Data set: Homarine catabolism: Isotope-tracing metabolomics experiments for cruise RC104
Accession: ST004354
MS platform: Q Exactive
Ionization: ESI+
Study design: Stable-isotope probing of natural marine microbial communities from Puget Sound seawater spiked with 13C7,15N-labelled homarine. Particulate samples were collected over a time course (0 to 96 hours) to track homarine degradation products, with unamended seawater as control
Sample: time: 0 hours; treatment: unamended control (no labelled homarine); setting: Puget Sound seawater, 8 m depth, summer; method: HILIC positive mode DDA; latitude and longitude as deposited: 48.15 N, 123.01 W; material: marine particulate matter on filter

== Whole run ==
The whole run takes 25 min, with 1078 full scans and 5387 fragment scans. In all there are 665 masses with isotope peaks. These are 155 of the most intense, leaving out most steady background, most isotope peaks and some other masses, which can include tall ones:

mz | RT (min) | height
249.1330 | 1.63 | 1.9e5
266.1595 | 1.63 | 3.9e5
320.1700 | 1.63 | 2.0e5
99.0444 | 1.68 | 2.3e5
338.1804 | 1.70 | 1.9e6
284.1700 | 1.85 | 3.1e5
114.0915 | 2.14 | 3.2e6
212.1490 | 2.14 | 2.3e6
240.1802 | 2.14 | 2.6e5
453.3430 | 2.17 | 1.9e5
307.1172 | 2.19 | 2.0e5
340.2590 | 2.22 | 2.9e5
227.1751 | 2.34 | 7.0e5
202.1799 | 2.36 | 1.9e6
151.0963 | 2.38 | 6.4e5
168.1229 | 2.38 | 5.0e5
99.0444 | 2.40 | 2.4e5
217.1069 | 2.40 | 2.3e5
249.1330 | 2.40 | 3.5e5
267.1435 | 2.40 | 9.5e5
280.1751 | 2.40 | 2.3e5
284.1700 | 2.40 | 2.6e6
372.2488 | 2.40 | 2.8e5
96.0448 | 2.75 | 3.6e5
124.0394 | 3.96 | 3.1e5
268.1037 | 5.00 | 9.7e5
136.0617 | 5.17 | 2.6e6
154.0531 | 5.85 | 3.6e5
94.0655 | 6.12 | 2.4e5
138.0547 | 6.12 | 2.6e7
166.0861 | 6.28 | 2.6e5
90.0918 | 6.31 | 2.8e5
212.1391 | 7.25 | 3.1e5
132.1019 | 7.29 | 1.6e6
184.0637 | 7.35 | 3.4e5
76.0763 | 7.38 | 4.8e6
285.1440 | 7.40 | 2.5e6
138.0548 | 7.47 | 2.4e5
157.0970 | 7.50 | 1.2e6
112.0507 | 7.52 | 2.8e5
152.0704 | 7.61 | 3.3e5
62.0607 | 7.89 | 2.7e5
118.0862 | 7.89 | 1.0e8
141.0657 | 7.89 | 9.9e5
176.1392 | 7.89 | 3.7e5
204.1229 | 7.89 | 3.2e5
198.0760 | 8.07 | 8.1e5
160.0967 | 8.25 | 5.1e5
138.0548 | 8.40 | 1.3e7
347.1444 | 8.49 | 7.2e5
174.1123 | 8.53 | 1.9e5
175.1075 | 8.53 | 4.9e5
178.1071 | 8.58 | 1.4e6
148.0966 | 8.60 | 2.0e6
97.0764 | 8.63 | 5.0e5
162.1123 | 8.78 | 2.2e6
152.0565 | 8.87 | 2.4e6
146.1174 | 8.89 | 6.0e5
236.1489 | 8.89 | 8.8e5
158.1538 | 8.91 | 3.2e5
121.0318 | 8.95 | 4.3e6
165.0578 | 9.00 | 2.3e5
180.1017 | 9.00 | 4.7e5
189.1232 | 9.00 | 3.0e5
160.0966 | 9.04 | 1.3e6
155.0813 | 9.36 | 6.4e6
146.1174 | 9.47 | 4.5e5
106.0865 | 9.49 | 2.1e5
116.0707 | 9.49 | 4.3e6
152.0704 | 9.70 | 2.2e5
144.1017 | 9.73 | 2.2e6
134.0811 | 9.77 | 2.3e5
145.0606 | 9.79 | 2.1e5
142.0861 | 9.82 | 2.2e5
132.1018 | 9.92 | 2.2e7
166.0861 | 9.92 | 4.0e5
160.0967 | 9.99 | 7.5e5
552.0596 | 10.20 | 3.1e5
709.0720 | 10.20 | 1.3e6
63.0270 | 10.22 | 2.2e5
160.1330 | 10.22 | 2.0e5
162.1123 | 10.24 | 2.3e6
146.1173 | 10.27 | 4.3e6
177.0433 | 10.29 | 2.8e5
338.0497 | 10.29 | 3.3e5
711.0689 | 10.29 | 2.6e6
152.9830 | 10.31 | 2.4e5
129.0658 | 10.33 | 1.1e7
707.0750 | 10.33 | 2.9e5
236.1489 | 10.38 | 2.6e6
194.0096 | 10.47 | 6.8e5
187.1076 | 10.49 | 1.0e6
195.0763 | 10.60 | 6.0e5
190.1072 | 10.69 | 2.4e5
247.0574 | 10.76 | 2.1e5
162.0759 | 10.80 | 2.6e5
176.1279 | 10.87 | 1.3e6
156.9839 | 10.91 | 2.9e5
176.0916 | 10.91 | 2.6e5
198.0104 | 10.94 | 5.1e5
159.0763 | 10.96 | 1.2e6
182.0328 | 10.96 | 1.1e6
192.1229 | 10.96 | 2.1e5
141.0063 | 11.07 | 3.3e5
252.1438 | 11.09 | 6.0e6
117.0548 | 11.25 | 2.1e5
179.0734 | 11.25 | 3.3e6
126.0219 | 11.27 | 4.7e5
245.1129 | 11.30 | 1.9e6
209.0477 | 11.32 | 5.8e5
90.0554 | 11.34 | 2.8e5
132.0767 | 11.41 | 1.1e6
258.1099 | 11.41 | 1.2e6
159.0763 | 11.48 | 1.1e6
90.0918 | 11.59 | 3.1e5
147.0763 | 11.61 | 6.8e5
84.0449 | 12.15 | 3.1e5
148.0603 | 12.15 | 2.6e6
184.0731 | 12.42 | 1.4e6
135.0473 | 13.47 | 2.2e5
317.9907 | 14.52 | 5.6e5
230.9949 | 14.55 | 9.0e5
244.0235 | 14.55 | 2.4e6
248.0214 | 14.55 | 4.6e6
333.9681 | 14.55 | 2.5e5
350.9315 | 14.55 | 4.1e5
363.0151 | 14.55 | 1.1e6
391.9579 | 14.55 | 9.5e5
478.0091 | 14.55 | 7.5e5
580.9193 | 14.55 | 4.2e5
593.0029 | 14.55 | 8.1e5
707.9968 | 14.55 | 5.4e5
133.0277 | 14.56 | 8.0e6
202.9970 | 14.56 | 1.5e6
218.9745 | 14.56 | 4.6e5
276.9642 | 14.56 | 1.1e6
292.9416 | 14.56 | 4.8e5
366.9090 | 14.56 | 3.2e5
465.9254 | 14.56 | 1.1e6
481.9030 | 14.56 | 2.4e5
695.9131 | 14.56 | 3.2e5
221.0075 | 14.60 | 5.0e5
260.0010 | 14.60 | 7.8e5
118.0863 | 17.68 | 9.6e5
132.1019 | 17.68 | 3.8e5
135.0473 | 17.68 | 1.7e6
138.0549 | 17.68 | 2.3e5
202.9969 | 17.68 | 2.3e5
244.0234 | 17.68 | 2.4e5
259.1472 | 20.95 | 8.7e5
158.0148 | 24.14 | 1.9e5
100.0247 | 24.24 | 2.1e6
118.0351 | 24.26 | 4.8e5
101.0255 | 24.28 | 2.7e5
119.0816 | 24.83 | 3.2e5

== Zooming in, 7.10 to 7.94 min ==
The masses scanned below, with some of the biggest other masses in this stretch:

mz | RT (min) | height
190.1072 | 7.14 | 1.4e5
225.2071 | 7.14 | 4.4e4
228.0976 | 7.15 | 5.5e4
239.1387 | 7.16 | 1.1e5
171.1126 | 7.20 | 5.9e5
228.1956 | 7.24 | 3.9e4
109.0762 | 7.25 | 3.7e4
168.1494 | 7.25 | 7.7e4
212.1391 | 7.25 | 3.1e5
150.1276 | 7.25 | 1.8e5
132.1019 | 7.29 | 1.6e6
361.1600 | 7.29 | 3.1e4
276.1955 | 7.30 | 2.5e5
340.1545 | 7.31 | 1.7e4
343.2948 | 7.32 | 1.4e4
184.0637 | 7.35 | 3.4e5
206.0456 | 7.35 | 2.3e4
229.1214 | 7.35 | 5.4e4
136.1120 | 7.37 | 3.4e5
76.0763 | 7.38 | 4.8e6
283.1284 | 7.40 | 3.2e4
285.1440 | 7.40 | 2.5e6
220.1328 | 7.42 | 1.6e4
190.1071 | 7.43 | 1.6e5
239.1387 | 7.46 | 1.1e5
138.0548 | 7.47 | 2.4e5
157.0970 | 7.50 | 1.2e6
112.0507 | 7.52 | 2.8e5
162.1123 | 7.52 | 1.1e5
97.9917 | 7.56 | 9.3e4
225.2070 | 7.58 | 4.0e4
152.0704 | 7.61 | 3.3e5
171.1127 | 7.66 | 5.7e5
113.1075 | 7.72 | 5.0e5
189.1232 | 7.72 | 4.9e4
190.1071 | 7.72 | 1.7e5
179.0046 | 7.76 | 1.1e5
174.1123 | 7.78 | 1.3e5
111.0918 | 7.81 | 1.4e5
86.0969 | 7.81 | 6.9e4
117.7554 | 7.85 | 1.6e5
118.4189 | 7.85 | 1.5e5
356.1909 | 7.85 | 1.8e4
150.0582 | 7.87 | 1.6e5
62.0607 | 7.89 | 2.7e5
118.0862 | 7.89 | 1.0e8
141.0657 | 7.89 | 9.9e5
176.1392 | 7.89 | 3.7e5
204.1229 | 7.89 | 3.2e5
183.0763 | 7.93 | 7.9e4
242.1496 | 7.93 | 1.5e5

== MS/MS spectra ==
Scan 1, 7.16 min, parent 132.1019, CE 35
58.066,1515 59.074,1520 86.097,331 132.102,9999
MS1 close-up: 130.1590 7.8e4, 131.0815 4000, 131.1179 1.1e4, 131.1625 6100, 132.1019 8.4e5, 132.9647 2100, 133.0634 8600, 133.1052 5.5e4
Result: Composition C6H14NO2+; not identified further.
Fragment ions:
- 132.102 C6H14NO2+ precursor
- 86.097 C5H12N+ loss of CH2O2
- 58.066 C3H8N+ loss of C3H6O2
Chance of each structure for C6H13NO2 [M+H]+:
- 27% Alanine betaine, CC(C(=O)[O-])[N+](C)(C)C
- 73% other

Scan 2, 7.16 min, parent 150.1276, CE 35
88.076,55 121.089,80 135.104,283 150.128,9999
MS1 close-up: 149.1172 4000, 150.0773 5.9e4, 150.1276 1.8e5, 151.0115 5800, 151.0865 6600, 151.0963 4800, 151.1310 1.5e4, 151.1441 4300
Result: Composition C10H16N+; not identified further.
Fragment ions:
- 150.128 C10H16N+ precursor
- 135.104 C9H13N+•
- 121.089 C8H11N+•

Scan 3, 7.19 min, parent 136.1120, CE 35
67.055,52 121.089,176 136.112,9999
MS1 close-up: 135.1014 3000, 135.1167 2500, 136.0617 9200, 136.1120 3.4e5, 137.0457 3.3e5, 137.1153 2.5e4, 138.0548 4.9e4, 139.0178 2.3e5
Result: Composition C9H14N+; not identified further.
Fragment ions:
- 136.112 C9H14N+ precursor
- 121.089 C8H11N+•
- 67.055 C5H7+ loss of C4H7N

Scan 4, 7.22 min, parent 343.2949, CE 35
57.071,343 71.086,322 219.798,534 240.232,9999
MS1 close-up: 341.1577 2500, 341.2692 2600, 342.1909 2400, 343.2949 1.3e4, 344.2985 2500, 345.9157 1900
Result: Composition C19H39N2O3+; not identified further.
Fragment ions:
- 240.232 C15H30NO+

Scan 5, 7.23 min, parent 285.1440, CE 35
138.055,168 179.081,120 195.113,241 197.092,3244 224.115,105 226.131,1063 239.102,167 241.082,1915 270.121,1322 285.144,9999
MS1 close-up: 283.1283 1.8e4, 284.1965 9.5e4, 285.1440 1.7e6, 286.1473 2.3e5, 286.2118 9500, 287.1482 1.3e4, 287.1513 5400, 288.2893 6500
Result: Palythene, CC=CNC1=C(OC)C(=NCC(=O)O)CC(O)(CO)C1; C13H20N2O5, [M+H]+. No standard was run.
Fragment ions:
- 285.144 C13H21N2O5+ precursor
- 241.082 C10H13N2O5+ loss of C3H8
- 226.131 C11H18N2O3+•
- 197.092 C9H13N2O3+ loss of C4H8O2
- 195.113 C10H15N2O2+ loss of C3H6O3
- 138.055 C7H8NO2+
Chance of each structure for C13H20N2O5 [M+H]+:
- 98% Palythene, CC=CNC1=C(OC)C(=NCC(=O)O)CC(O)(CO)C1
- 2% other

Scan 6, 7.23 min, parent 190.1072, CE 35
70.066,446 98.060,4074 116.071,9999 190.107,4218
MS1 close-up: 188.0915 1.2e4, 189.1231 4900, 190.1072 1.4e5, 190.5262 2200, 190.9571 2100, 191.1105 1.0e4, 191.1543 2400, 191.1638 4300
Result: Composition C8H16NO4+; not identified further.
Fragment ions:
- 190.107 C8H16NO4+ precursor
- 116.071 C5H10NO2+ loss of C3H6O2
- 98.060 C5H8NO+ loss of C3H8O3
- 70.066 C4H8N+

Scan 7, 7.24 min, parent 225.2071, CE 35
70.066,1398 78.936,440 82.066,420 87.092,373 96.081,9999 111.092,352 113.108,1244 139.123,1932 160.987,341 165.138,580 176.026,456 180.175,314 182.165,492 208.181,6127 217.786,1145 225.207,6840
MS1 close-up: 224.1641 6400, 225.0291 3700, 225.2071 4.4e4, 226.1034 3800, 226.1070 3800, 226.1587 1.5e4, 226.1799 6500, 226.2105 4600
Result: C12H25N4+; most likely C12H24N4 as [M+H]+. No structure assigned.
Fragment ions:
- 225.207 C12H25N4+ precursor
- 208.181 C12H22N3+ loss of NH3
- 182.165 C10H20N3+ loss of C2H5N
- 165.138 C10H17N2+ loss of C2H8N2
- 139.123 C8H15N2+ loss of C4H10N2
- 113.108 C6H13N2+
- 96.081 C6H10N+
- 82.066 C5H8N+
- 70.066 C4H8N+
Chance of each structure for C12H24N4 [M+H]+:
- 14% CC1CC2NC(C)NC3NC(C)CC(N1)C23
- 10% 5,12-dimethyl-1,4,8,11-tetrazacyclotetradeca-4,11-diene, CC1=NCCNCCC(C)=NCCNCC1
- 4% CC1CC2NC(C)CC3NC(C)CC(N1)N32
- 72% other

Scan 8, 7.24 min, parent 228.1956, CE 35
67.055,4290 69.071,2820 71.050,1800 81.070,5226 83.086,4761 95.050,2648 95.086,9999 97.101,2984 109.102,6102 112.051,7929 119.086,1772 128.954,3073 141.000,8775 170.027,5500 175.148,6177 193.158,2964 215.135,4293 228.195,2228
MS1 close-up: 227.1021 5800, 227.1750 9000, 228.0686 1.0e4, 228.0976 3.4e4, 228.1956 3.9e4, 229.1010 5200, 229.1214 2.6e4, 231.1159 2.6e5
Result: Composition C13H26NO2+; not identified further.
Fragment ions:
- 228.195 C13H26NO2+ precursor
- 193.158 C13H21O+ loss of H2O + NH3
- 175.148 C13H19+ loss of 2 H2O + NH3
- 119.086 C9H11+
- 109.102 C8H13+
- 97.101 C7H13+
- 95.086 C7H11+
- 95.050 C6H7O+
- 83.086 C6H11+
- 81.070 C6H9+
- 71.050 C4H7O+
- 69.071 C5H9+
- 67.055 C5H7+

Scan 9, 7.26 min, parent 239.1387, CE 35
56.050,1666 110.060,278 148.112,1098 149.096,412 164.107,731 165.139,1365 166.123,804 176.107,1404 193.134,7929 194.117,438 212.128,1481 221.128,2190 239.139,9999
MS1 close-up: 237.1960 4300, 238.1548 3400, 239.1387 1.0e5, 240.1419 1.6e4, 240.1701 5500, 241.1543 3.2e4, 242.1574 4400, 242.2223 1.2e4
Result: Composition C12H19N2O3+; not identified further. Likely class: Carboxylic acids and derivatives.
Fragment ions:
- 239.139 C12H19N2O3+ precursor
- 221.128 C12H17N2O2+ loss of H2O
- 212.128 C11H18NO3+ loss of HCN
- 194.117 C11H16NO2+ loss of CH3NO
- 193.134 C11H17N2O+ loss of CH2O2
- 176.107 C11H14NO+ loss of CH5NO2
- 166.123 C10H16NO+ loss of C2H3NO2
- 165.139 C10H17N2+ loss of C2H2O3
- 164.107 C10H14NO+ loss of C2H5NO2
- 149.096 C10H13O+ loss of C2H6N2O2
- 148.112 C10H14N+ loss of C2H5NO3
- 56.050 C3H6N+
Chance of each structure for C12H18N2O3 [M+H]+:
- 4% O=C(O)C1C2CNCC(C2)C2CCCC(=O)N21
- 4% 2-amino-6-(2-formyl-5-methylpyrrol-1-yl)hexanoic acid, Cc1ccc(C=O)n1CCCCC(N)C(=O)O (in silico)
- 3% O=C(O)C1CC2(CN1)CC1(CCCC1)NC2=O
- 89% other

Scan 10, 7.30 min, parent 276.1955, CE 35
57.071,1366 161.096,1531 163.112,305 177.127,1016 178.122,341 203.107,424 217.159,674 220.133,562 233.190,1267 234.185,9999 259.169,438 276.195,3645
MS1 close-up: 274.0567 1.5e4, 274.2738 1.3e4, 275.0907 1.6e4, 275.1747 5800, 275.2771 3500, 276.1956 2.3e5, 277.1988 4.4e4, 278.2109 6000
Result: Composition C17H26NO2+; not identified further.
Fragment ions:
- 276.195 C17H26NO2+ precursor
- 234.185 C15H24NO+ loss of C2H2O
- 233.190 C16H25O+ loss of HNCO
- 220.133 C13H18NO2+ loss of C4H8
- 217.159 C15H21O+ loss of C2H5NO
- 203.107 C13H15O2+ loss of C4H11N
- 177.127 C12H17O+ loss of C5H9NO
- 161.096 C11H13O+
- 57.071 C4H9+
Chance of each structure for C17H25NO2 [M+H]+:
- 10% CC(C)(C)c1cc(C2CC(=O)N2)cc(C(C)(C)C)c1O (in silico)
- 3% 3-(3,5-ditert-butyl-2-hydroxyphenyl)prop-2-enamide, CC(C)(C)c1cc(C=CC(N)=O)c(O)c(C(C)(C)C)c1
- 87% other

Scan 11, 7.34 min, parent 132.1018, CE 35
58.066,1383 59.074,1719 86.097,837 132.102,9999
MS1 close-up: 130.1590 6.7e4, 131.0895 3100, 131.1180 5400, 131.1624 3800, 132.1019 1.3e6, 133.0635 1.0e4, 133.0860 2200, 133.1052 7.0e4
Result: Composition C6H14NO2+; not identified further.
Fragment ions:
- 132.102 C6H14NO2+ precursor
- 86.097 C5H12N+ loss of CH2O2
- 58.066 C3H8N+ loss of C3H6O2
Chance of each structure for C6H13NO2 [M+H]+:
- 27% Alanine betaine, CC(C(=O)[O-])[N+](C)(C)C
- 73% other

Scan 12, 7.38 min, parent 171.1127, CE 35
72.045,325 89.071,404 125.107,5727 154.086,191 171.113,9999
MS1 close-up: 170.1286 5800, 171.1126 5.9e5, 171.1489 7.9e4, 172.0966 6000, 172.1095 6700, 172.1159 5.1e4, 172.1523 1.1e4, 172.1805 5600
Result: C8H15N2O2+; most likely C8H14N2O2 as [M+H]+. No structure assigned. Likely class: Carboxylic acids and derivatives.
Fragment ions:
- 171.113 C8H15N2O2+ precursor
- 125.107 C7H13N2+ loss of CH2O2
- 89.071 C3H9N2O+ loss of C5H6O
- 72.045 C3H6NO+ loss of C5H9NO

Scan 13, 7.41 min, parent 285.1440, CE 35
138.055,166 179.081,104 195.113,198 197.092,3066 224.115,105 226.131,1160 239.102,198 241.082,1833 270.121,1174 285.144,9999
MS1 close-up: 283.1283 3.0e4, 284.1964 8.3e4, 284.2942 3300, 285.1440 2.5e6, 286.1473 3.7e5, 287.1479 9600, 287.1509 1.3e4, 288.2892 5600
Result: Palythene, CC=CNC1=C(OC)C(=NCC(=O)O)CC(O)(CO)C1; C13H20N2O5, [M+H]+. No standard was run.
Fragment ions:
- 285.144 C13H21N2O5+ precursor
- 241.082 C10H13N2O5+ loss of C3H8
- 226.131 C11H18N2O3+•
- 197.092 C9H13N2O3+ loss of C4H8O2
- 195.113 C10H15N2O2+ loss of C3H6O3
- 138.055 C7H8NO2+
Chance of each structure for C13H20N2O5 [M+H]+:
- 98% Palythene, CC=CNC1=C(OC)C(=NCC(=O)O)CC(O)(CO)C1
- 2% other

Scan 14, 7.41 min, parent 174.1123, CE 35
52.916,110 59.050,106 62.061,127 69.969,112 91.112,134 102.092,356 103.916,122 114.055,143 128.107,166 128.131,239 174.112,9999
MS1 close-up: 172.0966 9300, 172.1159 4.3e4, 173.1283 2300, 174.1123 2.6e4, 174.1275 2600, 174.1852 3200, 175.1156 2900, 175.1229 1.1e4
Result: Composition C8H16NO3+; not identified further.
Fragment ions:
- 174.112 C8H16NO3+ precursor
- 128.107 C7H14NO+ loss of CH2O2
- 114.055 C5H8NO2+ loss of C3H8O
- 102.092 C5H12NO+ loss of C3H4O2
- 62.061 C2H8NO+
- 59.050 C3H7O+

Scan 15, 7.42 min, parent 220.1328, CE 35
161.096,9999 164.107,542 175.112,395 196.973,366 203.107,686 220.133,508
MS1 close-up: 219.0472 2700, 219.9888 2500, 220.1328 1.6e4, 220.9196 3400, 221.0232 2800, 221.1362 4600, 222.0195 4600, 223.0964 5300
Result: Composition C13H18NO2+; not identified further.
Fragment ions:
- 220.133 C13H18NO2+ precursor
- 203.107 C13H15O2+ loss of NH3
- 164.107 C10H14NO+ loss of C3H4O
- 161.096 C11H13O+ loss of C2H5NO

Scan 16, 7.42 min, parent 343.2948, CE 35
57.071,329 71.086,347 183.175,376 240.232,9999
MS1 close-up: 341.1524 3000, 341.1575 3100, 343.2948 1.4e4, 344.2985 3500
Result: Putatively Lauramidopropyl betaine (C19H39N2O3, [M]+): C(CNC(=O)CCCCCCCCCCC)C[N+](C)(C)CC(=O)O Chain isomers are possible.
Fragment ions:
- 240.232 C15H30NO+
- 71.086 C5H11+
- 57.071 C4H9+

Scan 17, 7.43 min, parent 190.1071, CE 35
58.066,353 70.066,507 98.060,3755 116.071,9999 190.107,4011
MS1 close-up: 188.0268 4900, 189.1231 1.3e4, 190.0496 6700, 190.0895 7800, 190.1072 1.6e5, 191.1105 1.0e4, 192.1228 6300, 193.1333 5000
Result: Composition C8H16NO4+; not identified further.
Fragment ions:
- 190.107 C8H16NO4+ precursor
- 116.071 C5H10NO2+ loss of C3H6O2
- 98.060 C5H8NO+ loss of C3H8O3
- 70.066 C4H8N+

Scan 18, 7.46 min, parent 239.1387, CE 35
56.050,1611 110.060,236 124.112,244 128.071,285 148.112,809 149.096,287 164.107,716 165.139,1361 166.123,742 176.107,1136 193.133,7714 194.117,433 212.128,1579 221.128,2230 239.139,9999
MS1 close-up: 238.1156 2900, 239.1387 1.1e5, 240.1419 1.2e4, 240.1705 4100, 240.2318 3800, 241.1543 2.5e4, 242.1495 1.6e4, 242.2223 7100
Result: Composition C12H19N2O3+; not identified further.
Fragment ions:
- 239.139 C12H19N2O3+ precursor
- 221.128 C12H17N2O2+ loss of H2O
- 212.128 C11H18NO3+ loss of HCN
- 194.117 C11H16NO2+ loss of CH3NO
- 193.133 C11H17N2O+ loss of CH2O2
- 176.107 C11H14NO+ loss of CH5NO2
- 166.123 C10H16NO+ loss of C2H3NO2
- 165.139 C10H17N2+ loss of C2H2O3
- 164.107 C10H14NO+ loss of C2H5NO2
- 148.112 C10H14N+ loss of C2H5NO3
- 56.050 C3H6N+
Chance of each structure for C12H18N2O3 [M+H]+:
- 4% O=C(O)C1C2CNCC(C2)C2CCCC(=O)N21
- 4% 2-amino-6-(2-formyl-5-methylpyrrol-1-yl)hexanoic acid, Cc1ccc(C=O)n1CCCCC(N)C(=O)O (in silico)
- 3% O=C(O)C1CC2(CN1)CC1(CCCC1)NC2=O
- 89% other

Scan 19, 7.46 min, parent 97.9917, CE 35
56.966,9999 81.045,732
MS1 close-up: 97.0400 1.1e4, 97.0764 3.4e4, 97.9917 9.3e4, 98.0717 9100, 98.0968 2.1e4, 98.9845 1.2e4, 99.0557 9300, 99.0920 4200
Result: Likely inorganic or metal-containing ion.

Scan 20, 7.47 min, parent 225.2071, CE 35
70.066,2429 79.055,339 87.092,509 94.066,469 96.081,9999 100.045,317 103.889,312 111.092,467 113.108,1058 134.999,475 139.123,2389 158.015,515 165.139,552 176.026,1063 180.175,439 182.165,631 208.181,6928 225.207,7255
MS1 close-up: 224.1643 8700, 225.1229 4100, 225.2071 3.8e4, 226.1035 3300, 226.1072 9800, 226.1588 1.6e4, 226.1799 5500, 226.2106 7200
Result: C12H25N4+; most likely C12H24N4 as [M+H]+. No structure assigned.
Fragment ions:
- 225.207 C12H25N4+ precursor
- 208.181 C12H22N3+ loss of NH3
- 182.165 C10H20N3+ loss of C2H5N
- 165.139 C10H17N2+ loss of C2H8N2
- 139.123 C8H15N2+ loss of C4H10N2
- 113.108 C6H13N2+
- 111.092 C6H11N2+
- 96.081 C6H10N+
- 94.066 C6H8N+
- 87.092 C4H11N2+
- 70.066 C4H8N+
Chance of each structure for C12H24N4 [M+H]+:
- 14% CC1CC2NC(C)NC3NC(C)CC(N1)C23
- 10% 5,12-dimethyl-1,4,8,11-tetrazacyclotetradeca-4,11-diene, CC1=NCCNCCC(C)=NCCNCC1
- 4% CC1CC2NC(C)CC3NC(C)CC(N1)N32
- 72% other

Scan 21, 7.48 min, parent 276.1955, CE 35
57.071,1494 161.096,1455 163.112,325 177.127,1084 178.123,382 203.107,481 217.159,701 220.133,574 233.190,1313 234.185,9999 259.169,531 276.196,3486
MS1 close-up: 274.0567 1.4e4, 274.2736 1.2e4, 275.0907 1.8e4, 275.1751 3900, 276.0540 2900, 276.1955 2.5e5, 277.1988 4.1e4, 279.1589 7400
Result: Composition C17H26NO2+; not identified further.
Fragment ions:
- 276.196 C17H26NO2+ precursor
- 234.185 C15H24NO+ loss of C2H2O
- 233.190 C16H25O+ loss of HNCO
- 220.133 C13H18NO2+ loss of C4H8
- 217.159 C15H21O+ loss of C2H5NO
- 203.107 C13H15O2+ loss of C4H11N
- 177.127 C12H17O+ loss of C5H9NO
- 161.096 C11H13O+
- 57.071 C4H9+
Chance of each structure for C17H25NO2 [M+H]+:
- 10% CC(C)(C)c1cc(C2CC(=O)N2)cc(C(C)(C)C)c1O (in silico)
- 3% 3-(3,5-ditert-butyl-2-hydroxyphenyl)prop-2-enamide, CC(C)(C)c1cc(C=CC(N)=O)c(O)c(C(C)(C)C)c1
- 87% other

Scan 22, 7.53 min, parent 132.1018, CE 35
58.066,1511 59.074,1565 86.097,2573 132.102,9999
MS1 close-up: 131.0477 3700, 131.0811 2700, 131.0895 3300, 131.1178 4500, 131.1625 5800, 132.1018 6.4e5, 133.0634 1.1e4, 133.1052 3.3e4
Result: Composition C6H14NO2+; not identified further.
Fragment ions:
- 132.102 C6H14NO2+ precursor
- 86.097 C5H12N+ loss of CH2O2
- 58.066 C3H8N+ loss of C3H6O2
Chance of each structure for C6H13NO2 [M+H]+:
- 27% Alanine betaine, CC(C(=O)[O-])[N+](C)(C)C
- 73% other

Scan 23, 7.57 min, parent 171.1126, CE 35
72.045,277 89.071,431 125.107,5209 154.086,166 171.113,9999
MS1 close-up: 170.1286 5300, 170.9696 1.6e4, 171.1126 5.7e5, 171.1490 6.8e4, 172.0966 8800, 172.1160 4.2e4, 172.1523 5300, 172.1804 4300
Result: C8H15N2O2+; most likely C8H14N2O2 as [M+H]+. No structure assigned.
Fragment ions:
- 171.113 C8H15N2O2+ precursor
- 125.107 C7H13N2+ loss of CH2O2
- 89.071 C3H9N2O+ loss of C5H6O
- 72.045 C3H6NO+ loss of C5H9NO

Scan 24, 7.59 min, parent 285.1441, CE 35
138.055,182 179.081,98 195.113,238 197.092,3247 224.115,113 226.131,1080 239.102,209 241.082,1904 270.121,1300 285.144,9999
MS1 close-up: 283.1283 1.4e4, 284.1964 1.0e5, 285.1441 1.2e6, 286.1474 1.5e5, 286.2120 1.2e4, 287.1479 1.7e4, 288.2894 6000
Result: Palythene, CC=CNC1=C(OC)C(=NCC(=O)O)CC(O)(CO)C1; C13H20N2O5, [M+H]+. No standard was run.
Fragment ions:
- 285.144 C13H21N2O5+ precursor
- 241.082 C10H13N2O5+ loss of C3H8
- 226.131 C11H18N2O3+•
- 197.092 C9H13N2O3+ loss of C4H8O2
- 195.113 C10H15N2O2+ loss of C3H6O3
- 138.055 C7H8NO2+
Chance of each structure for C13H20N2O5 [M+H]+:
- 98% Palythene, CC=CNC1=C(OC)C(=NCC(=O)O)CC(O)(CO)C1
- 2% other

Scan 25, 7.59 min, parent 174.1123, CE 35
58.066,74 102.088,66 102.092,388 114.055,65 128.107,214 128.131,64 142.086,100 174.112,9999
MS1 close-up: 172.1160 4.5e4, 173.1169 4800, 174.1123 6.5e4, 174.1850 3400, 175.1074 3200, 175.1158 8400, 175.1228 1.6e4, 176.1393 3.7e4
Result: C8H16NO3+; most likely C8H15NO3 as [M+H]+. No structure assigned.
Fragment ions:
- 174.112 C8H16NO3+ precursor
- 142.086 C7H12NO2+ loss of CH4O
- 128.107 C7H14NO+ loss of CH2O2
- 114.055 C5H8NO2+ loss of C3H8O
- 102.092 C5H12NO+ loss of C3H4O2
- 58.066 C3H8N+

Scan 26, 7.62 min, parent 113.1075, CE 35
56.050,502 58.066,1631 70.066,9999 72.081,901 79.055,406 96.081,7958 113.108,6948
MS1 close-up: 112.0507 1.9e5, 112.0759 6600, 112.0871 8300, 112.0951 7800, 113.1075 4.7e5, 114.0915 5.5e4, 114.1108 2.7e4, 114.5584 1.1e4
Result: C6H13N2+; most likely C6H12N2 as [M+H]+. No structure assigned.
Fragment ions:
- 113.108 C6H13N2+ precursor
- 96.081 C6H10N+ loss of NH3
- 72.081 C4H10N+ loss of C2H3N
- 70.066 C4H8N+ loss of C2H5N
- 58.066 C3H8N+ loss of C3H5N
- 56.050 C3H6N+ loss of C3H7N

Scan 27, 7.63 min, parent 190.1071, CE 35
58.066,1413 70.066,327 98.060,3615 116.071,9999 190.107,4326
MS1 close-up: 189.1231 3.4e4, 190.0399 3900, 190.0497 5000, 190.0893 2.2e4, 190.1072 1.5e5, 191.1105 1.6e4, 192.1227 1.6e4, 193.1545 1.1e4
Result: Composition C8H16NO4+; not identified further.
Fragment ions:
- 190.107 C8H16NO4+ precursor
- 116.071 C5H10NO2+ loss of C3H6O2
- 98.060 C5H8NO+ loss of C3H8O3
- 58.066 C3H8N+

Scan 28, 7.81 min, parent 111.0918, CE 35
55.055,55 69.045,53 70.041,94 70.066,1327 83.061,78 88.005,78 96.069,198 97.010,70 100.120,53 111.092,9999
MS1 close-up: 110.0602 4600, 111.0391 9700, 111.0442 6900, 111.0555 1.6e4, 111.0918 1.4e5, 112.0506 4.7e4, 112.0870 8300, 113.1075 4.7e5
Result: Composition C6H11N2+; not identified further.
Fragment ions:
- 111.092 C6H11N2+ precursor
- 83.061 C4H7N2+ loss of C2H4
- 70.066 C4H8N+ loss of C2H3N
- 69.045 C3H5N2+ loss of C3H6
- 55.055 C4H7+ loss of C2H4N2

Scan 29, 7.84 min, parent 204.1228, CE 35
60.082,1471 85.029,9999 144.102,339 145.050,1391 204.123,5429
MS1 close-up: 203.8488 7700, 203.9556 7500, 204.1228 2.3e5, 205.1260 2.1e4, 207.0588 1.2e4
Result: Composition C9H18NO4+; not identified further.
Fragment ions:
- 204.123 C9H18NO4+ precursor
- 145.050 C6H9O4+ loss of C3H9N
- 85.029 C4H5O2+
- 60.082 C3H10N+

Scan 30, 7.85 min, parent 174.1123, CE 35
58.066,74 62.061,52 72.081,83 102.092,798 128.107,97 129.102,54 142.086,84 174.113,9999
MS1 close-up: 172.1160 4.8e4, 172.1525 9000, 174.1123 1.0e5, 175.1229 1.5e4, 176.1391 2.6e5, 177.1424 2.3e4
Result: Composition C8H16NO3+; not identified further.
Fragment ions:
- 174.113 C8H16NO3+ precursor
- 142.086 C7H12NO2+ loss of CH4O
- 128.107 C7H14NO+ loss of CH2O2
- 102.092 C5H12NO+ loss of C3H4O2
- 72.081 C4H10N+
- 62.061 C2H8NO+
- 58.066 C3H8N+

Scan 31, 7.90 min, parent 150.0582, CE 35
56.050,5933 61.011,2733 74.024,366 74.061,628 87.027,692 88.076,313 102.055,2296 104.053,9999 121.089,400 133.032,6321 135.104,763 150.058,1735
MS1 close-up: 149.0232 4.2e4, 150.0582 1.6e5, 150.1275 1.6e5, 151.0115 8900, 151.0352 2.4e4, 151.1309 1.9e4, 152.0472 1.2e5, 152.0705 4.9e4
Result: [M+H]+ of Methionine (C5H11NO2S); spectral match. CSCCC(N)C(=O)O No standard was run, so an isomer is possible.
Fragment ions:
- 150.058 C5H12NO2S+ precursor
- 133.032 C5H9O2S+ loss of NH3
- 104.053 C4H10NS+ loss of CH2O2
- 102.055 C4H8NO2+ loss of CH4S
- 87.027 C4H7S+ loss of CH5NO2
- 74.061 C3H8NO+ loss of C2H4OS
- 74.024 C2H4NO2+ loss of C3H8S
- 61.011 C2H5S+ loss of C3H7NO2
- 56.050 C3H6N+ loss of C2H6O2S

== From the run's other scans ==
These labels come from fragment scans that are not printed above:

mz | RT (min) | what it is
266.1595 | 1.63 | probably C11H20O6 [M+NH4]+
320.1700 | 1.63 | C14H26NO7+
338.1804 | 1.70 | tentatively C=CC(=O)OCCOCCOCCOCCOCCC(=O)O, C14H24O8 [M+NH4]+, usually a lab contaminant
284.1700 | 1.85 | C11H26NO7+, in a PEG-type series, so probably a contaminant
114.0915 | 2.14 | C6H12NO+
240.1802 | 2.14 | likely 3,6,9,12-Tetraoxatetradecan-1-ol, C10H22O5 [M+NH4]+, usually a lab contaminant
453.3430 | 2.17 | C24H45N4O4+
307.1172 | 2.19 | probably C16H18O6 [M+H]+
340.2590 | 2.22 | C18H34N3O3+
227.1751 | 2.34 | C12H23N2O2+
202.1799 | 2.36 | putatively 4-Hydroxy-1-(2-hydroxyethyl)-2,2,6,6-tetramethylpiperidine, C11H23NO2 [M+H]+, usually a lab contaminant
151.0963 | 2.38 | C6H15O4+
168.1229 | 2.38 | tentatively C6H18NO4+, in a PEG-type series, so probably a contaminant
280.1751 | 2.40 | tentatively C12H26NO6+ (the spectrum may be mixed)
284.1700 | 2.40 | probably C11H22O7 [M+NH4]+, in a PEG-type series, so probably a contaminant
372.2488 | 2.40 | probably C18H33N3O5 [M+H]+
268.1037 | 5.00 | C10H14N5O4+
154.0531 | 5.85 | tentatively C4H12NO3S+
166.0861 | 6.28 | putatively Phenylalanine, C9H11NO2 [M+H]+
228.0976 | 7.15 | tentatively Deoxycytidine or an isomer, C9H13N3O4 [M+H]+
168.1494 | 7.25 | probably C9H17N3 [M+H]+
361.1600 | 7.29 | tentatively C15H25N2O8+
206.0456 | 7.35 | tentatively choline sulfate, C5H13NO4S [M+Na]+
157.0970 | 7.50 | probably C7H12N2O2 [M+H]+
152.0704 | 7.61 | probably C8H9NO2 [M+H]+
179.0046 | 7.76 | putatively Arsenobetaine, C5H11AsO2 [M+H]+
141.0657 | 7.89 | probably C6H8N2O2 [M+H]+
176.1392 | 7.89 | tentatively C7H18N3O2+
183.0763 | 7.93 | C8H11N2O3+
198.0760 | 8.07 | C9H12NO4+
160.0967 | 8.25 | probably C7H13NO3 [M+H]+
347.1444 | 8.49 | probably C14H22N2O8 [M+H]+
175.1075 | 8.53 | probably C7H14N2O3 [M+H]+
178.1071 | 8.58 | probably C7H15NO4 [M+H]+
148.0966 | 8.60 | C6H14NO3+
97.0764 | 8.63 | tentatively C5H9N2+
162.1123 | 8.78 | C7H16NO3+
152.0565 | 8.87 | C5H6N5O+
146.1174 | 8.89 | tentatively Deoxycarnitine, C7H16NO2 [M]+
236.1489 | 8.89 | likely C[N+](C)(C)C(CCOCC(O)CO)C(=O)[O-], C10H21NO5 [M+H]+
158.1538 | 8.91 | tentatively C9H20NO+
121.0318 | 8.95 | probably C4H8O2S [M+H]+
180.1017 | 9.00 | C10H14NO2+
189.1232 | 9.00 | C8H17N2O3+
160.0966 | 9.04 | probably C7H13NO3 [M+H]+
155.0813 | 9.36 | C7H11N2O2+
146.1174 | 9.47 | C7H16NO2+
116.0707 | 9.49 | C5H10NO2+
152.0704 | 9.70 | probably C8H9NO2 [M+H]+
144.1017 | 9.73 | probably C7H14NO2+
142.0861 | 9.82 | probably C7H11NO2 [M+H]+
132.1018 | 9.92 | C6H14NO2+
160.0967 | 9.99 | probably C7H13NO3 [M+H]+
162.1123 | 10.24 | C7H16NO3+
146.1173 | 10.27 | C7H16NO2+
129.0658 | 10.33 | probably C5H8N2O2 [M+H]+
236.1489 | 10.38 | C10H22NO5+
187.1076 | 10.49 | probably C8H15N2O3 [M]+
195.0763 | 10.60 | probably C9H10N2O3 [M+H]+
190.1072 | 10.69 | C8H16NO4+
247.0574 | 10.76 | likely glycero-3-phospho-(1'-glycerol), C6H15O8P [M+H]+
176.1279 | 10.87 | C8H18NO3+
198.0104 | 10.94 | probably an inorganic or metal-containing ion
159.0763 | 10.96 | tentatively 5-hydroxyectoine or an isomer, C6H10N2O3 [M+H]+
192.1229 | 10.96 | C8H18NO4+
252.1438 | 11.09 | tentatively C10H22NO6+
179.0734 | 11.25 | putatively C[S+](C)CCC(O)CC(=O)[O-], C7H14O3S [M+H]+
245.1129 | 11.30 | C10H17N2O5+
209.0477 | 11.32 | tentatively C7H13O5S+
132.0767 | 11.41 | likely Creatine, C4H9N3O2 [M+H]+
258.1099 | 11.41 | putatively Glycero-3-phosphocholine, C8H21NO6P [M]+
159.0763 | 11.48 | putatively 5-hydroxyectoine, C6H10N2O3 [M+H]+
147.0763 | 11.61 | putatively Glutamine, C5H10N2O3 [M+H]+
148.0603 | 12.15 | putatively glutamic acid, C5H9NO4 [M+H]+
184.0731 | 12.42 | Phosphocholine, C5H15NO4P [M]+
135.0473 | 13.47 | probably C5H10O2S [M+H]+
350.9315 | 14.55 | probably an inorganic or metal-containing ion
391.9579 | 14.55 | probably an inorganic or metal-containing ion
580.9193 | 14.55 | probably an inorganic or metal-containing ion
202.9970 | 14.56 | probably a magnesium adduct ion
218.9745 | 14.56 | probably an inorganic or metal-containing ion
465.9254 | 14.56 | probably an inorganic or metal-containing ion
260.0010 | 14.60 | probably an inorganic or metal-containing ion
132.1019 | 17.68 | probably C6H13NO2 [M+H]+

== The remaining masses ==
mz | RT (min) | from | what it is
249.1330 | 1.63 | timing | probably [M+H]+ of the molecule that gives 266.1595 (C11H20O6)
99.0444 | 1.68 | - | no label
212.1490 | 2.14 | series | likely a PEG-type polymer or detergent, one of a series 44.026 Da apart in neutral mass
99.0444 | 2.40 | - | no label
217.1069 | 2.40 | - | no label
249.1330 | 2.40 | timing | probably [M+H-H2O]+ of the molecule that gives 284.1700 (C11H22O7), in a PEG-type series, so probably a contaminant
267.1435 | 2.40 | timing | probably [M+H]+ of the molecule that gives 284.1700 (C11H22O7), in a PEG-type series, so probably a contaminant
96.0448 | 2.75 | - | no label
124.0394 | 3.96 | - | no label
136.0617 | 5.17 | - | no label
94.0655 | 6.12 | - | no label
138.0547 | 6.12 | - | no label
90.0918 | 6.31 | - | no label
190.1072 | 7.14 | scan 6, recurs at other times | C8H16NO4+ (perhaps background, or a peak's tail)
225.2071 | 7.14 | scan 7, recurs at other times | probably C12H24N4 [M+H]+ (perhaps background, or a peak's tail)
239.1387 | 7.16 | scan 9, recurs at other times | C12H19N2O3+ (perhaps background, or a peak's tail)
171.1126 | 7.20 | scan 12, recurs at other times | probably C8H14N2O2 [M+H]+ (perhaps background, or a peak's tail)
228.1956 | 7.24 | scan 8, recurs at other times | C13H26NO2+ (perhaps background, or a peak's tail)
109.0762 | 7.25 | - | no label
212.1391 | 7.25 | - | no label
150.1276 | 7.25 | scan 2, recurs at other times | C10H16N+ (perhaps background, or a peak's tail)
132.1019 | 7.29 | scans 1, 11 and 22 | C6H14NO2+
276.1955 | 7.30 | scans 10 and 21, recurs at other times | C17H26NO2+ (perhaps background, or a peak's tail)
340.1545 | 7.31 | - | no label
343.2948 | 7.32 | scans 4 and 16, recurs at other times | putatively Lauramidopropyl betaine or an isomer, C19H39N2O3 [M]+, usually a lab contaminant (perhaps background, or a peak's tail)
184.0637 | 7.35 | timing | probably [M+H]+ of the molecule that gives 206.0456 (tentatively choline sulfate)
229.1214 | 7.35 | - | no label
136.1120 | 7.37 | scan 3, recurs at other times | C9H14N+ (perhaps background, or a peak's tail)
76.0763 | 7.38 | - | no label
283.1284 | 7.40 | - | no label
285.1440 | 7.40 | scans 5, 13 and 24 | Palythene, C13H20N2O5 [M+H]+
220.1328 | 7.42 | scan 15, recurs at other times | C13H18NO2+ (perhaps background, or a peak's tail)
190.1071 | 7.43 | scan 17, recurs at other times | C8H16NO4+ (perhaps background, or a peak's tail)
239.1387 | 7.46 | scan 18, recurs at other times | C12H19N2O3+ (perhaps background, or a peak's tail)
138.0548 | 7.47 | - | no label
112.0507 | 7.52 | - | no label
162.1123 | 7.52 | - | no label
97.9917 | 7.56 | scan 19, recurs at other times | probably an inorganic or metal-containing ion (perhaps background, or a peak's tail)
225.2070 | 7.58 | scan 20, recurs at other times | probably C12H24N4 [M+H]+ (perhaps background, or a peak's tail)
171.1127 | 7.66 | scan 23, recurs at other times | probably C8H14N2O2 [M+H]+ (perhaps background, or a peak's tail)
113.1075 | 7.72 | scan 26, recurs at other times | probably C6H12N2 [M+H]+ (perhaps background, or a peak's tail)
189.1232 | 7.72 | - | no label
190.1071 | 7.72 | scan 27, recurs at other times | C8H16NO4+ (perhaps background, or a peak's tail)
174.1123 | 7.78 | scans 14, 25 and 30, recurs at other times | probably C8H15NO3 [M+H]+ (perhaps background, or a peak's tail)
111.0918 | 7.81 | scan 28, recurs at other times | C6H11N2+ (perhaps background, or a peak's tail)
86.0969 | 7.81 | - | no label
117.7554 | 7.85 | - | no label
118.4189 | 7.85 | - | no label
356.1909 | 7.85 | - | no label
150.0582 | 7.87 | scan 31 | putatively Methionine, C5H11NO2S [M+H]+
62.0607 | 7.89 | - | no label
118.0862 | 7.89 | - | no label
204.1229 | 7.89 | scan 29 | C9H18NO4+
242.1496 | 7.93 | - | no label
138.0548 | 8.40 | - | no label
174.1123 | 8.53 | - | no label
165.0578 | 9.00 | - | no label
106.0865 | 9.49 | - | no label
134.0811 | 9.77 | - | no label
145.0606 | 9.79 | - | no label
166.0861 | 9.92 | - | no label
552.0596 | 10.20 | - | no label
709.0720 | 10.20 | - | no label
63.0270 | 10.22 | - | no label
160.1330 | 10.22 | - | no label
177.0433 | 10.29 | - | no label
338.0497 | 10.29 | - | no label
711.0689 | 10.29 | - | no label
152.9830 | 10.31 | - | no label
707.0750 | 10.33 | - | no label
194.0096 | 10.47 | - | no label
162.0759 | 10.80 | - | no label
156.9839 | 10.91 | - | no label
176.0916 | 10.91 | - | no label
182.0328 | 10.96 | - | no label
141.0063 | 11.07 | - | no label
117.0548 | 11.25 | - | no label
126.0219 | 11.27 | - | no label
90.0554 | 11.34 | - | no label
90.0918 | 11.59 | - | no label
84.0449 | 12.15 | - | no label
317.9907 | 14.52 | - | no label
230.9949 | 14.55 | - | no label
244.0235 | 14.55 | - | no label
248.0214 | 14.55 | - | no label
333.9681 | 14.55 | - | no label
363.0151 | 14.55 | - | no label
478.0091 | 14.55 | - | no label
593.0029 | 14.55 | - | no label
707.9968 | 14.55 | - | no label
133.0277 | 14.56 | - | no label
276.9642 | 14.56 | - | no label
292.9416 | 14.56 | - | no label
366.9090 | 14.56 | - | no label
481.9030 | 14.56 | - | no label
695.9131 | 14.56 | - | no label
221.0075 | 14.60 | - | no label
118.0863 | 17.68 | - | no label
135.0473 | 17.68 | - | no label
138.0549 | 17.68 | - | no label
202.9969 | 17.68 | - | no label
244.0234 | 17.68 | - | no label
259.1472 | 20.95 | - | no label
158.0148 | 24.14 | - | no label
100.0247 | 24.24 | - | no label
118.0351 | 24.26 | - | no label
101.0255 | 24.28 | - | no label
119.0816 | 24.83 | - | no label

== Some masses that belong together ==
- At 1.63 min, 2 masses probably come from one molecule, C11H20O6: 266.1595 [M+NH4]+ and 249.1330 [M+H]+.
- At 2.40 min, 3 masses probably come from one molecule, C11H22O7, in a PEG-type series, so probably a contaminant: 284.1700 [M+NH4]+, 267.1435 [M+H]+ and 249.1330 [M+H-H2O]+.
- At 7.35 min, 2 masses probably come from one molecule, tentatively choline sulfate (C5H13NO4S): 206.0456 [M+Na]+ and 184.0637 [M+H]+.